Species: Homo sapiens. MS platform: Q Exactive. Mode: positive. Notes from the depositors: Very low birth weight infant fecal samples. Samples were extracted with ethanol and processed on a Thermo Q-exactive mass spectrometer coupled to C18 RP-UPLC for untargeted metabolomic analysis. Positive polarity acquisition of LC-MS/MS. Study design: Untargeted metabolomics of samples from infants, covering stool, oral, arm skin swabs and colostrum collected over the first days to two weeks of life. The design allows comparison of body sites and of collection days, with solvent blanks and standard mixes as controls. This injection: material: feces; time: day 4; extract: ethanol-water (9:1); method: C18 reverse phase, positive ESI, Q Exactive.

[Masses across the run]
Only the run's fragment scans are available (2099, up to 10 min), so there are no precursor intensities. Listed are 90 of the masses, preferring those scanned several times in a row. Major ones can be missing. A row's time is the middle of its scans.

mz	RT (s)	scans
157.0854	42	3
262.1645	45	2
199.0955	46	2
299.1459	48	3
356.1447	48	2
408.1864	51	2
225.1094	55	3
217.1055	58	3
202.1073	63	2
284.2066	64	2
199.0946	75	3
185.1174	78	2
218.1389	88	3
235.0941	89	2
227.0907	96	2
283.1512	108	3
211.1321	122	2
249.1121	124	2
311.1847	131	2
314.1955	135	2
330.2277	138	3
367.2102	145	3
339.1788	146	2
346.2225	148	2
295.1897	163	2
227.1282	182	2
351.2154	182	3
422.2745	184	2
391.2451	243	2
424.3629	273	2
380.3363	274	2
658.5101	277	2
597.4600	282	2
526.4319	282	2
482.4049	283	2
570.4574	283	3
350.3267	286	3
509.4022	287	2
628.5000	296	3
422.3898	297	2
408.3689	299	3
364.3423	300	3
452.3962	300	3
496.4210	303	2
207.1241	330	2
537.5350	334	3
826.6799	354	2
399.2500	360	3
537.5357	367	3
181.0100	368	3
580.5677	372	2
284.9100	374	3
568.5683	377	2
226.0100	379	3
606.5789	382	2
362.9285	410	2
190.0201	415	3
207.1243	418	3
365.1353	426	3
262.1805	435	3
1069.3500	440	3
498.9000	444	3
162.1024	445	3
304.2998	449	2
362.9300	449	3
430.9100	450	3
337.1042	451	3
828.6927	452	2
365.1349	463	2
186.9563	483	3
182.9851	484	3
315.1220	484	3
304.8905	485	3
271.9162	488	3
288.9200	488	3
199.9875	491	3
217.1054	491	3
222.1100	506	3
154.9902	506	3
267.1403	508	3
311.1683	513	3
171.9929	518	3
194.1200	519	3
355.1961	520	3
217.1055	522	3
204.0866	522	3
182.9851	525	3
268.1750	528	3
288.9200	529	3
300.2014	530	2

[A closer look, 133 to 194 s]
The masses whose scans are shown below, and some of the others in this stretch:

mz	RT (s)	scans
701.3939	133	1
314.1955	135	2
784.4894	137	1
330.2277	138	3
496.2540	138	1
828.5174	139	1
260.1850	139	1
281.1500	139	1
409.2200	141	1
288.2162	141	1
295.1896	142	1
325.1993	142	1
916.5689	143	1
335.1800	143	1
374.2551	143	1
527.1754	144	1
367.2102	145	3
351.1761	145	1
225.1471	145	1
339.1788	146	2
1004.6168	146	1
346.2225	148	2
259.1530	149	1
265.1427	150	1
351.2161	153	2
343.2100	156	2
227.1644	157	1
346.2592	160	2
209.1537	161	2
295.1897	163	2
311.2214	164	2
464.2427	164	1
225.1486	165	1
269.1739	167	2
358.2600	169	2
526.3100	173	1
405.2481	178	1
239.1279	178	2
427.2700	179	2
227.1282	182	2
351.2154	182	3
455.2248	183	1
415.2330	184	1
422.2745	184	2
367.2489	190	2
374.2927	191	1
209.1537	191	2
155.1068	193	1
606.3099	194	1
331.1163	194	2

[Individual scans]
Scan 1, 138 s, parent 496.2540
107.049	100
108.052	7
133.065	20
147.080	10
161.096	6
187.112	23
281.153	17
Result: Tentatively OCC1OC(OC(CCc2ccc(O)cc2)CC(O)CCc2ccc(O)cc2)C(O)C(O)C1O or a related isomer (C25H34O9, [M+NH4]+).
Peak assignments: 107.049 C7H7O+ | 133.065 C9H9O+ | 147.080 C10H11O+ | 161.096 C11H13O+ | 187.112 C13H15O+

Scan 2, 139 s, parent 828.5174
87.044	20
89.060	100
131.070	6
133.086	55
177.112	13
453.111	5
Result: [M+NH4]+ of C36H74O19, probably OCCOCCOCCOCCOCCOCCOCCOCCOCCOCCOCCOCCOCCOCCOCCOCCOCCOCCO. Likely class: Organooxygen compounds.
Candidates for C36H74O19 [M+NH4]+, with the chance of each: OCCOCCOCCOCCOCCOCCOCCOCCOCCOCCOCCOCCOCCOCCOCCOCCOCCOCCO 0.70 | something else 0.30
Peak assignments: 87.044 C4H7O2+ | 89.060 C4H9O2+ | 131.070 C6H11O3+ | 133.086 C6H13O3+ | 177.112 C8H17O4+

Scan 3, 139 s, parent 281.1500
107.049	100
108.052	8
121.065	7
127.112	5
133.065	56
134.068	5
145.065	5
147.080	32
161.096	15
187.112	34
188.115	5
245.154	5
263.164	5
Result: Formula candidates: C14H21N2O4+, score 0.50. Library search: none.

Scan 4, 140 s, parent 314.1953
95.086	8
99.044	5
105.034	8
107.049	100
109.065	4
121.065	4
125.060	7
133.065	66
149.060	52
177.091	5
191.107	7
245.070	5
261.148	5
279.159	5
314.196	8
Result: Likely formula C16H24O5 ([M+NH4]+, ion C16H28NO5+).
Peak assignments: 95.086 C7H11+ | 99.044 C5H7O2+ | 105.034 C7H5O+ | 107.049 C7H7O+ | 109.065 C7H9O+ | 121.065 C8H9O+ | 125.060 C7H9O2+ | 133.065 C9H9O+ | 149.060 C9H9O2+ | 261.148 C16H21O3+ (loss of 2 H2O + NH3) | 279.159 C16H23O4+ (loss of H2O + NH3) | 314.196 C16H28NO5+ precursor

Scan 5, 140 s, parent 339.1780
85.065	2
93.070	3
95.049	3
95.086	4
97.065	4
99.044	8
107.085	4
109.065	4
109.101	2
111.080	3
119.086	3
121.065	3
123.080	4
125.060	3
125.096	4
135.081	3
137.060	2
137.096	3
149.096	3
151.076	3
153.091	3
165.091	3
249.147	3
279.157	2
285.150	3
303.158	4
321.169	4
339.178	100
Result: Best ion formula, uncertain: C18H27O6+. This scan alone may not settle the call.
Peak assignments: 85.065 C5H9O+ | 93.070 C7H9+ | 95.049 C6H7O+ | 95.086 C7H11+ | 97.065 C6H9O+ | 99.044 C5H7O2+ | 107.085 C8H11+ | 109.065 C7H9O+ | 109.101 C8H13+ | 111.080 C7H11O+ | 119.086 C9H11+ | 121.065 C8H9O+ | 123.080 C8H11O+ | 125.060 C7H9O2+ | 125.096 C8H13O+ | 135.081 C9H11O+ | 137.060 C8H9O2+ | 137.096 C9H13O+ | 149.096 C10H13O+ | 151.076 C9H11O2+ | 153.091 C9H13O2+ | 165.091 C10H13O2+ | 249.147 C15H21O3+ (loss of C3H6O3) | 279.157 C16H23O4+ (loss of C2H4O2) | 285.150 C18H21O3+ (loss of 3 H2O) | 303.158 C18H23O4+ (loss of 2 H2O) | 321.169 C18H25O5+ (loss of H2O) | 339.178 C18H27O6+ precursor

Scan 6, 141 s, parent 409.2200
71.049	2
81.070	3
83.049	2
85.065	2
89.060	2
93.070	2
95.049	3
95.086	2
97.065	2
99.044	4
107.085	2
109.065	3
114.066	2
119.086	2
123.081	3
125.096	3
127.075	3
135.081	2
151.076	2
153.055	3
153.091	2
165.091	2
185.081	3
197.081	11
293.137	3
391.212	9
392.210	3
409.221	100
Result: Neutral losses: H2O to 391.212. Small ions: 119.086 C9H11+, 107.085 C8H11+, 95.086 C7H11+, 93.070 C7H9+, 89.060 C4H9O2+, 81.070 C6H9+. Often a marker: 89.060 (polyethylene glycol unit); isomers are possible. Formula: undetermined. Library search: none.

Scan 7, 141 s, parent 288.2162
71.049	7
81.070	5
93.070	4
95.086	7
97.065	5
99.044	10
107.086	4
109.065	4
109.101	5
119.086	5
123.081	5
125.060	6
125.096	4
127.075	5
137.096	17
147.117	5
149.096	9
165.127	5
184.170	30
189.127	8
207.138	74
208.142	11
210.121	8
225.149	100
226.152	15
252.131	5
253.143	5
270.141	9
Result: Best ion formula, uncertain: C15H30NO4+.
Peak assignments: 71.049 C4H7O+ | 81.070 C6H9+ | 93.070 C7H9+ | 95.086 C7H11+ | 97.065 C6H9O+ | 99.044 C5H7O2+ | 107.086 C8H11+ | 109.065 C7H9O+ | 109.101 C8H13+ | 119.086 C9H11+ | 123.081 C8H11O+ | 125.060 C7H9O2+ | 125.096 C8H13O+ | 127.075 C7H11O2+ | 137.096 C9H13O+ | 147.117 C11H15+ | 149.096 C10H13O+ | 184.170 C11H22NO+ | 189.127 C13H17O+ | 207.138 C13H19O2+ | 225.149 C13H21O3+

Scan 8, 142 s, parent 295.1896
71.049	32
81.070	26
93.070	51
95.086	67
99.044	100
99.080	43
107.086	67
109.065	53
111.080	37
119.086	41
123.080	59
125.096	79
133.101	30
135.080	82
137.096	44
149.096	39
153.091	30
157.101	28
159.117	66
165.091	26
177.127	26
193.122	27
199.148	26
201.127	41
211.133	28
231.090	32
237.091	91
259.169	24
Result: Likely formula C17H26O4 ([M+H]+, ion C17H27O4+).
Peak assignments: 71.049 C4H7O+ | 81.070 C6H9+ | 93.070 C7H9+ | 95.086 C7H11+ | 99.044 C5H7O2+ | 99.080 C6H11O+ | 107.086 C8H11+ | 109.065 C7H9O+ | 111.080 C7H11O+ | 119.086 C9H11+ | 123.080 C8H11O+ | 125.096 C8H13O+ | 133.101 C10H13+ | 135.080 C9H11O+ | 137.096 C9H13O+ | 149.096 C10H13O+ | 153.091 C9H13O2+ | 157.101 C12H13+ | 159.117 C12H15+ | 165.091 C10H13O2+ | 177.127 C12H17O+ | 193.122 C12H17O2+ | 199.148 C15H19+ | 201.127 C14H17O+ | 211.133 C12H19O3+ (loss of C5H8O) | 259.169 C17H23O2+ (loss of 2 H2O)

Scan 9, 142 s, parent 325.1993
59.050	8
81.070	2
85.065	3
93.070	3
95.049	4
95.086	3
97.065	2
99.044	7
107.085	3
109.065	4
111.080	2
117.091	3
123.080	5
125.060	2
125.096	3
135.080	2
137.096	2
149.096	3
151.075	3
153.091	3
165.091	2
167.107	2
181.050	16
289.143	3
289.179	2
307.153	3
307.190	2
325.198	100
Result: Neutral losses: H2O to 307.190, 2 H2O to 289.179. Formula candidates: C18H29O5+, score 0.74. Assuming C18H29O5+: peaks explained: 307.190 C18H27O4+, 289.179 C18H25O3+, 181.050 C9H9O4+, 167.107 C10H15O2+, 165.091 C10H13O2+, 153.091 C9H13O2+, 151.075 C9H11O2+, 149.096 C10H13O+, 137.096 C9H13O+, 135.080 C9H11O+, 125.096 C8H13O+, 125.060 C7H9O2+, 123.080 C8H11O+, 117.091 C6H13O2+, 111.080 C7H11O+, 109.065 C7H9O+, 107.085 C8H11+, 99.044 C5H7O2+, 97.065 C6H9O+, 95.086 C7H11+, 95.049 C6H7O+, 93.070 C7H9+, 85.065 C5H9O+, 81.070 C6H9+, 59.050 C3H7O+. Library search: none. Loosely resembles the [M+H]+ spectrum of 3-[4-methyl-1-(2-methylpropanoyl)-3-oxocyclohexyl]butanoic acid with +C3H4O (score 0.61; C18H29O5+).

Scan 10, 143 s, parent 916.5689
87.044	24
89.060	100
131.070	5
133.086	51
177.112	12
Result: [M+NH4]+ of C40H82O21, probably OCCOCCOCCOCCOCCOCCOCCOCCOCCOCCOCCOCCOCCOCCOCCOCCOCCOCCOCCOCCO. Likely class: Organooxygen compounds.
Candidates for C40H82O21 [M+NH4]+, with the chance of each: OCCOCCOCCOCCOCCOCCOCCOCCOCCOCCOCCOCCOCCOCCOCCOCCOCCOCCOCCOCCO 0.77 | something else 0.23
Peak assignments: 87.044 C4H7O2+ | 89.060 C4H9O2+ | 131.070 C6H11O3+ | 133.086 C6H13O3+ | 177.112 C8H17O4+

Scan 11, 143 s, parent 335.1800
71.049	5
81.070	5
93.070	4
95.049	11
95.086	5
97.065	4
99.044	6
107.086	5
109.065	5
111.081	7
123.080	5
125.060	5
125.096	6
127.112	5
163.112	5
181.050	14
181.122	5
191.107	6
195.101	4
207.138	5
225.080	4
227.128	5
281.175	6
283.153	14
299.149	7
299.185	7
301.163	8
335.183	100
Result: Best ion formula, uncertain: C17H28NaO5+. This scan alone may not settle the call.
Peak assignments: 71.049 C4H7O+ | 81.070 C6H9+ | 93.070 C7H9+ | 95.049 C6H7O+ | 95.086 C7H11+ | 97.065 C6H9O+ | 99.044 C5H7O2+ | 107.086 C8H11+ | 109.065 C7H9O+ | 111.081 C7H11O+ | 123.080 C8H11O+ | 125.060 C7H9O2+ | 125.096 C8H13O+ | 127.112 C8H15O+ | 163.112 C11H15O+ | 181.050 C9H9O4+ | 181.122 C11H17O2+ | 191.107 C12H15O2+ | 195.101 C11H15O3+ | 207.138 C13H19O2+ | 227.128 C12H19O4+ | 281.175 C16H25O4+ (loss of CH3NaO) | 335.183 C17H28NaO5+ precursor

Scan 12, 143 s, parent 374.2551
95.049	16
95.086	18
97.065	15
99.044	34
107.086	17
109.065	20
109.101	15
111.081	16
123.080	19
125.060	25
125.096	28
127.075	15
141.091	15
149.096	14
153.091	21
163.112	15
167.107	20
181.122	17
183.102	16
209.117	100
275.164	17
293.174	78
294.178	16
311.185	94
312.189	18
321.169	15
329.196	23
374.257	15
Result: Likely formula C19H32O6 ([M+NH4]+, ion C19H36NO6+).
Peak assignments: 95.049 C6H7O+ | 95.086 C7H11+ | 97.065 C6H9O+ | 99.044 C5H7O2+ | 107.086 C8H11+ | 109.065 C7H9O+ | 109.101 C8H13+ | 111.081 C7H11O+ | 123.080 C8H11O+ | 125.060 C7H9O2+ | 125.096 C8H13O+ | 127.075 C7H11O2+ | 141.091 C8H13O2+ | 149.096 C10H13O+ | 153.091 C9H13O2+ | 163.112 C11H15O+ | 167.107 C10H15O2+ | 181.122 C11H17O2+ | 183.102 C10H15O3+ | 275.164 C17H23O3+ | 293.174 C17H25O4+ | 311.185 C17H27O5+ | 329.196 C17H29O6+ (loss of C2H7N) | 374.257 C19H36NO6+ precursor

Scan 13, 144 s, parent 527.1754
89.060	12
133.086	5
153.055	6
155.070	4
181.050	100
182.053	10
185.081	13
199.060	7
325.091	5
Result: Tentatively COc1cc(C(=O)OCC2OC(Oc3cc(OC)c(OC)c(OC)c3)C(O)C(O)C2O)cc(OC)c1O or a related isomer (C24H30O13, [M+H]+). Likely class: Tannins.
Candidates for C24H30O13 [M+H]+, with the chance of each: COc1cc(C(=O)OCC2OC(Oc3cc(OC)c(OC)c(OC)c3)C(O)C(O)C2O)cc(OC)c1O 0.12 | COc1cc(OC)c(OC2OC(COC(=O)c3cc(OC)c(O)c(OC)c3)C(O)C(O)C2O)c(OC)c1 (in silico) 0.04 | something else 0.84
Peak assignments: 89.060 C4H9O2+ | 133.086 C6H13O3+ | 153.055 C8H9O3+ | 155.070 C8H11O3+ | 181.050 C9H9O4+ | 185.081 C9H13O4+ | 199.060 C9H11O5+ | 325.091 C15H17O8+

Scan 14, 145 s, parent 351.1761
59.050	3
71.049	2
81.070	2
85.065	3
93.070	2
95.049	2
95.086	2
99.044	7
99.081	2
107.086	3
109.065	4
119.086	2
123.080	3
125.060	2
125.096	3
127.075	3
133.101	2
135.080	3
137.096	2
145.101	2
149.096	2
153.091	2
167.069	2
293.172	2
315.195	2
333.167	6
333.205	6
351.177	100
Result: Likely formula C17H28O6 ([M+Na]+, ion C17H28NaO6+).
Peak assignments: 59.050 C3H7O+ | 71.049 C4H7O+ | 81.070 C6H9+ | 85.065 C5H9O+ | 93.070 C7H9+ | 95.049 C6H7O+ | 95.086 C7H11+ | 99.044 C5H7O2+ | 99.081 C6H11O+ | 107.086 C8H11+ | 109.065 C7H9O+ | 119.086 C9H11+ | 123.080 C8H11O+ | 125.060 C7H9O2+ | 125.096 C8H13O+ | 127.075 C7H11O2+ | 133.101 C10H13+ | 135.080 C9H11O+ | 137.096 C9H13O+ | 145.101 C11H13+ | 149.096 C10H13O+ | 153.091 C9H13O2+ | 167.069 C7H12NaO3+ | 293.172 C15H26NaO4+ (loss of C2H2O2) | 333.167 C17H26NaO5+ (loss of H2O) | 351.177 C17H28NaO6+ precursor

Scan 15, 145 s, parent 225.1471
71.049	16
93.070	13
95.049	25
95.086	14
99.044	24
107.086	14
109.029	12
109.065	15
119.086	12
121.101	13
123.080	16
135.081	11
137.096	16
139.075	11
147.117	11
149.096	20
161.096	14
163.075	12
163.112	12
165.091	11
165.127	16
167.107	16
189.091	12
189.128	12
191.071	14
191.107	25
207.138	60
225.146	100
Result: Small ions: 147.117 C11H15+, 121.101 C9H13+, 119.086 C9H11+, 107.086 C8H11+, 95.086 C7H11+, 93.070 C7H9+. Formula: undetermined. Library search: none.

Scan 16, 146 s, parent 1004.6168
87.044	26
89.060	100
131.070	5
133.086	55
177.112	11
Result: [M+NH4]+ of C44H90O23, probably OCCOCCOCCOCCOCCOCCOCCOCCOCCOCCOCCOCCOCCOCCOCCOCCOCCOCCOCCOCCOCCOCCO.
Candidates for C44H90O23 [M+NH4]+, with the chance of each: OCCOCCOCCOCCOCCOCCOCCOCCOCCOCCOCCOCCOCCOCCOCCOCCOCCOCCOCCOCCOCCOCCO 0.75 | something else 0.25
Peak assignments: 87.044 C4H7O2+ | 89.060 C4H9O2+ | 131.070 C6H11O3+ | 133.086 C6H13O3+ | 177.112 C8H17O4+

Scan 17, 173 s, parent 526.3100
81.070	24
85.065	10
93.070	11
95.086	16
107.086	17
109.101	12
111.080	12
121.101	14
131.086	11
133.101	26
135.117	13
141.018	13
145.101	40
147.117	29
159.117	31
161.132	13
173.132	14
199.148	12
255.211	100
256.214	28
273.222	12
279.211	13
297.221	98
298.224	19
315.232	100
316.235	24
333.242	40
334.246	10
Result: Small ions: 173.132 C13H17+, 161.132 C12H17+, 159.117 C12H15+, 147.117 C11H15+, 145.101 C11H13+, 135.117 C10H15+, 133.101 C10H13+, 131.086 C10H11+, 121.101 C9H13+, 109.101 C8H13+, 107.086 C8H11+, 95.086 C7H11+, 93.070 C7H9+, 81.070 C6H9+. Formula: undetermined. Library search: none.

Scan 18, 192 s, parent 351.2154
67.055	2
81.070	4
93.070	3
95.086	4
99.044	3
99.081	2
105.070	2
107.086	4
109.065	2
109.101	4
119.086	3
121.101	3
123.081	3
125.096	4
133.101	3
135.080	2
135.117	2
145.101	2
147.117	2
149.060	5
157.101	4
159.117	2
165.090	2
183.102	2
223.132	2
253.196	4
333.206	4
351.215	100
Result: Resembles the [M+H-H2O]+ spectrum of FA 18:3;O2 (m/z 293.2111); the precursor differs by +C2H2O2. That gives C20H31O5+. The link is tentative.
Peak assignments: 67.055 C5H7+ | 81.070 C6H9+ | 93.070 C7H9+ | 95.086 C7H11+ | 105.070 C8H9+ | 107.086 C8H11+ | 109.065 C7H9O+ | 109.101 C8H13+ | 119.086 C9H11+ | 121.101 C9H13+ | 123.081 C8H11O+ | 125.096 C8H13O+ | 133.101 C10H13+ | 135.080 C9H11O+ | 135.117 C10H15+ | 145.101 C11H13+ | 147.117 C11H15+ | 149.060 C9H9O2+ | 157.101 C12H13+ | 159.117 C12H15+ | 165.090 C10H13O2+ | 183.102 C10H15O3+ | 333.206 C20H29O4+ (loss of H2O) | 351.215 C20H31O5+ precursor

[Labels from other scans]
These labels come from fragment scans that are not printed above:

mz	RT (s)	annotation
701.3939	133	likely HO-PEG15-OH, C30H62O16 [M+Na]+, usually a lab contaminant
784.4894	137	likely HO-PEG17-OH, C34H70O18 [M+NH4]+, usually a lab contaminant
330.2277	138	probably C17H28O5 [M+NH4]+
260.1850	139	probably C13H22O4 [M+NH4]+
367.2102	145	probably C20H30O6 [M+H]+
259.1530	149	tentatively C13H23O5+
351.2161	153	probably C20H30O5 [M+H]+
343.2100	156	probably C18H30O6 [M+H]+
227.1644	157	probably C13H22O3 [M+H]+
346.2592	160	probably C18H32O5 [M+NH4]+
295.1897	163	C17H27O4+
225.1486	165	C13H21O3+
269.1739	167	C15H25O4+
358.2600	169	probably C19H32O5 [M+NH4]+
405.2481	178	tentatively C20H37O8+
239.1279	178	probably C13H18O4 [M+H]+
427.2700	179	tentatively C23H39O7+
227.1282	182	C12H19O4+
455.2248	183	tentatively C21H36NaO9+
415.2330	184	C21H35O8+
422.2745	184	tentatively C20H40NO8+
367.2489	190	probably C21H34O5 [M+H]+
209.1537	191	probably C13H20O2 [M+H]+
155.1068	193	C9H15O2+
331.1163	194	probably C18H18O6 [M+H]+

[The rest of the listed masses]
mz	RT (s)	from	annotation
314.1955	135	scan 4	probably C16H24O5 [M+NH4]+
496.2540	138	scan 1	tentatively OCC1OC(OC(CCc2ccc(O)cc2)CC(O)CCc2ccc(O)cc2)C(O)C(O)C1O or an isomer, C25H34O9 [M+NH4]+
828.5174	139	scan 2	likely OCCOCCOCCOCCOCCOCCOCCOCCOCCOCCOCCOCCOCCOCCOCCOCCOCCOCCO, C36H74O19 [M+NH4]+, usually a lab contaminant
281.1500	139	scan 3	no label
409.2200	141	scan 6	no label
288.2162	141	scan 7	tentatively C15H30NO4+
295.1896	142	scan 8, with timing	probably [M+H-H2O]+ of the molecule that gives 330.2277 (C17H28O5)
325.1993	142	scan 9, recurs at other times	no label (perhaps background, or a peak's tail)
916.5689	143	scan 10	likely OCCOCCOCCOCCOCCOCCOCCOCCOCCOCCOCCOCCOCCOCCOCCOCCOCCOCCOCCOCCO, C40H82O21 [M+NH4]+, usually a lab contaminant
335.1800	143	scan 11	tentatively C17H28NaO5+
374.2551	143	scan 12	probably C19H32O6 [M+NH4]+
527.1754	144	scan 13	tentatively COc1cc(C(=O)OCC2OC(Oc3cc(OC)c(OC)c(OC)c3)C(O)C(O)C2O)cc(OC)c1O or an isomer, C24H30O13 [M+H]+
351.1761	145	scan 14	probably C17H28O6 [M+Na]+
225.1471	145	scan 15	no label
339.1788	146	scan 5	tentatively C18H27O6+
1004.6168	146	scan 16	likely OCCOCCOCCOCCOCCOCCOCCOCCOCCOCCOCCOCCOCCOCCOCCOCCOCCOCCOCCOCCOCCOCCO, C44H90O23 [M+NH4]+, usually a lab contaminant
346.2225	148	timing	probably [M+NH4]+ of the molecule that gives 351.1761 (C17H28O6)
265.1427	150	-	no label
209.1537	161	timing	probably [M+H-H2O]+ of the molecule that gives 227.1644 (C13H22O3)
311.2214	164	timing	probably [M+H-H2O]+ of the molecule that gives 346.2592 (C18H32O5)
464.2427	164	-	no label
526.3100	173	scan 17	no label
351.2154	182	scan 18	C20H31O5+
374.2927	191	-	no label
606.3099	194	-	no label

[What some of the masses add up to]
- At 138 s, 2 masses probably come from one molecule, C17H28O5: 330.2277 [M+NH4]+ and 295.1896 [M+H-H2O]+.
- At 145 s, 2 masses probably come from one molecule, C17H28O6: 351.1761 [M+Na]+ and 346.2225 [M+NH4]+.
- At 157 s, 2 masses probably come from one molecule, C13H22O3: 227.1644 [M+H]+ and 209.1537 [M+H-H2O]+.
- At 160 s, 2 masses probably come from one molecule, C18H32O5: 346.2592 [M+NH4]+ and 311.2214 [M+H-H2O]+.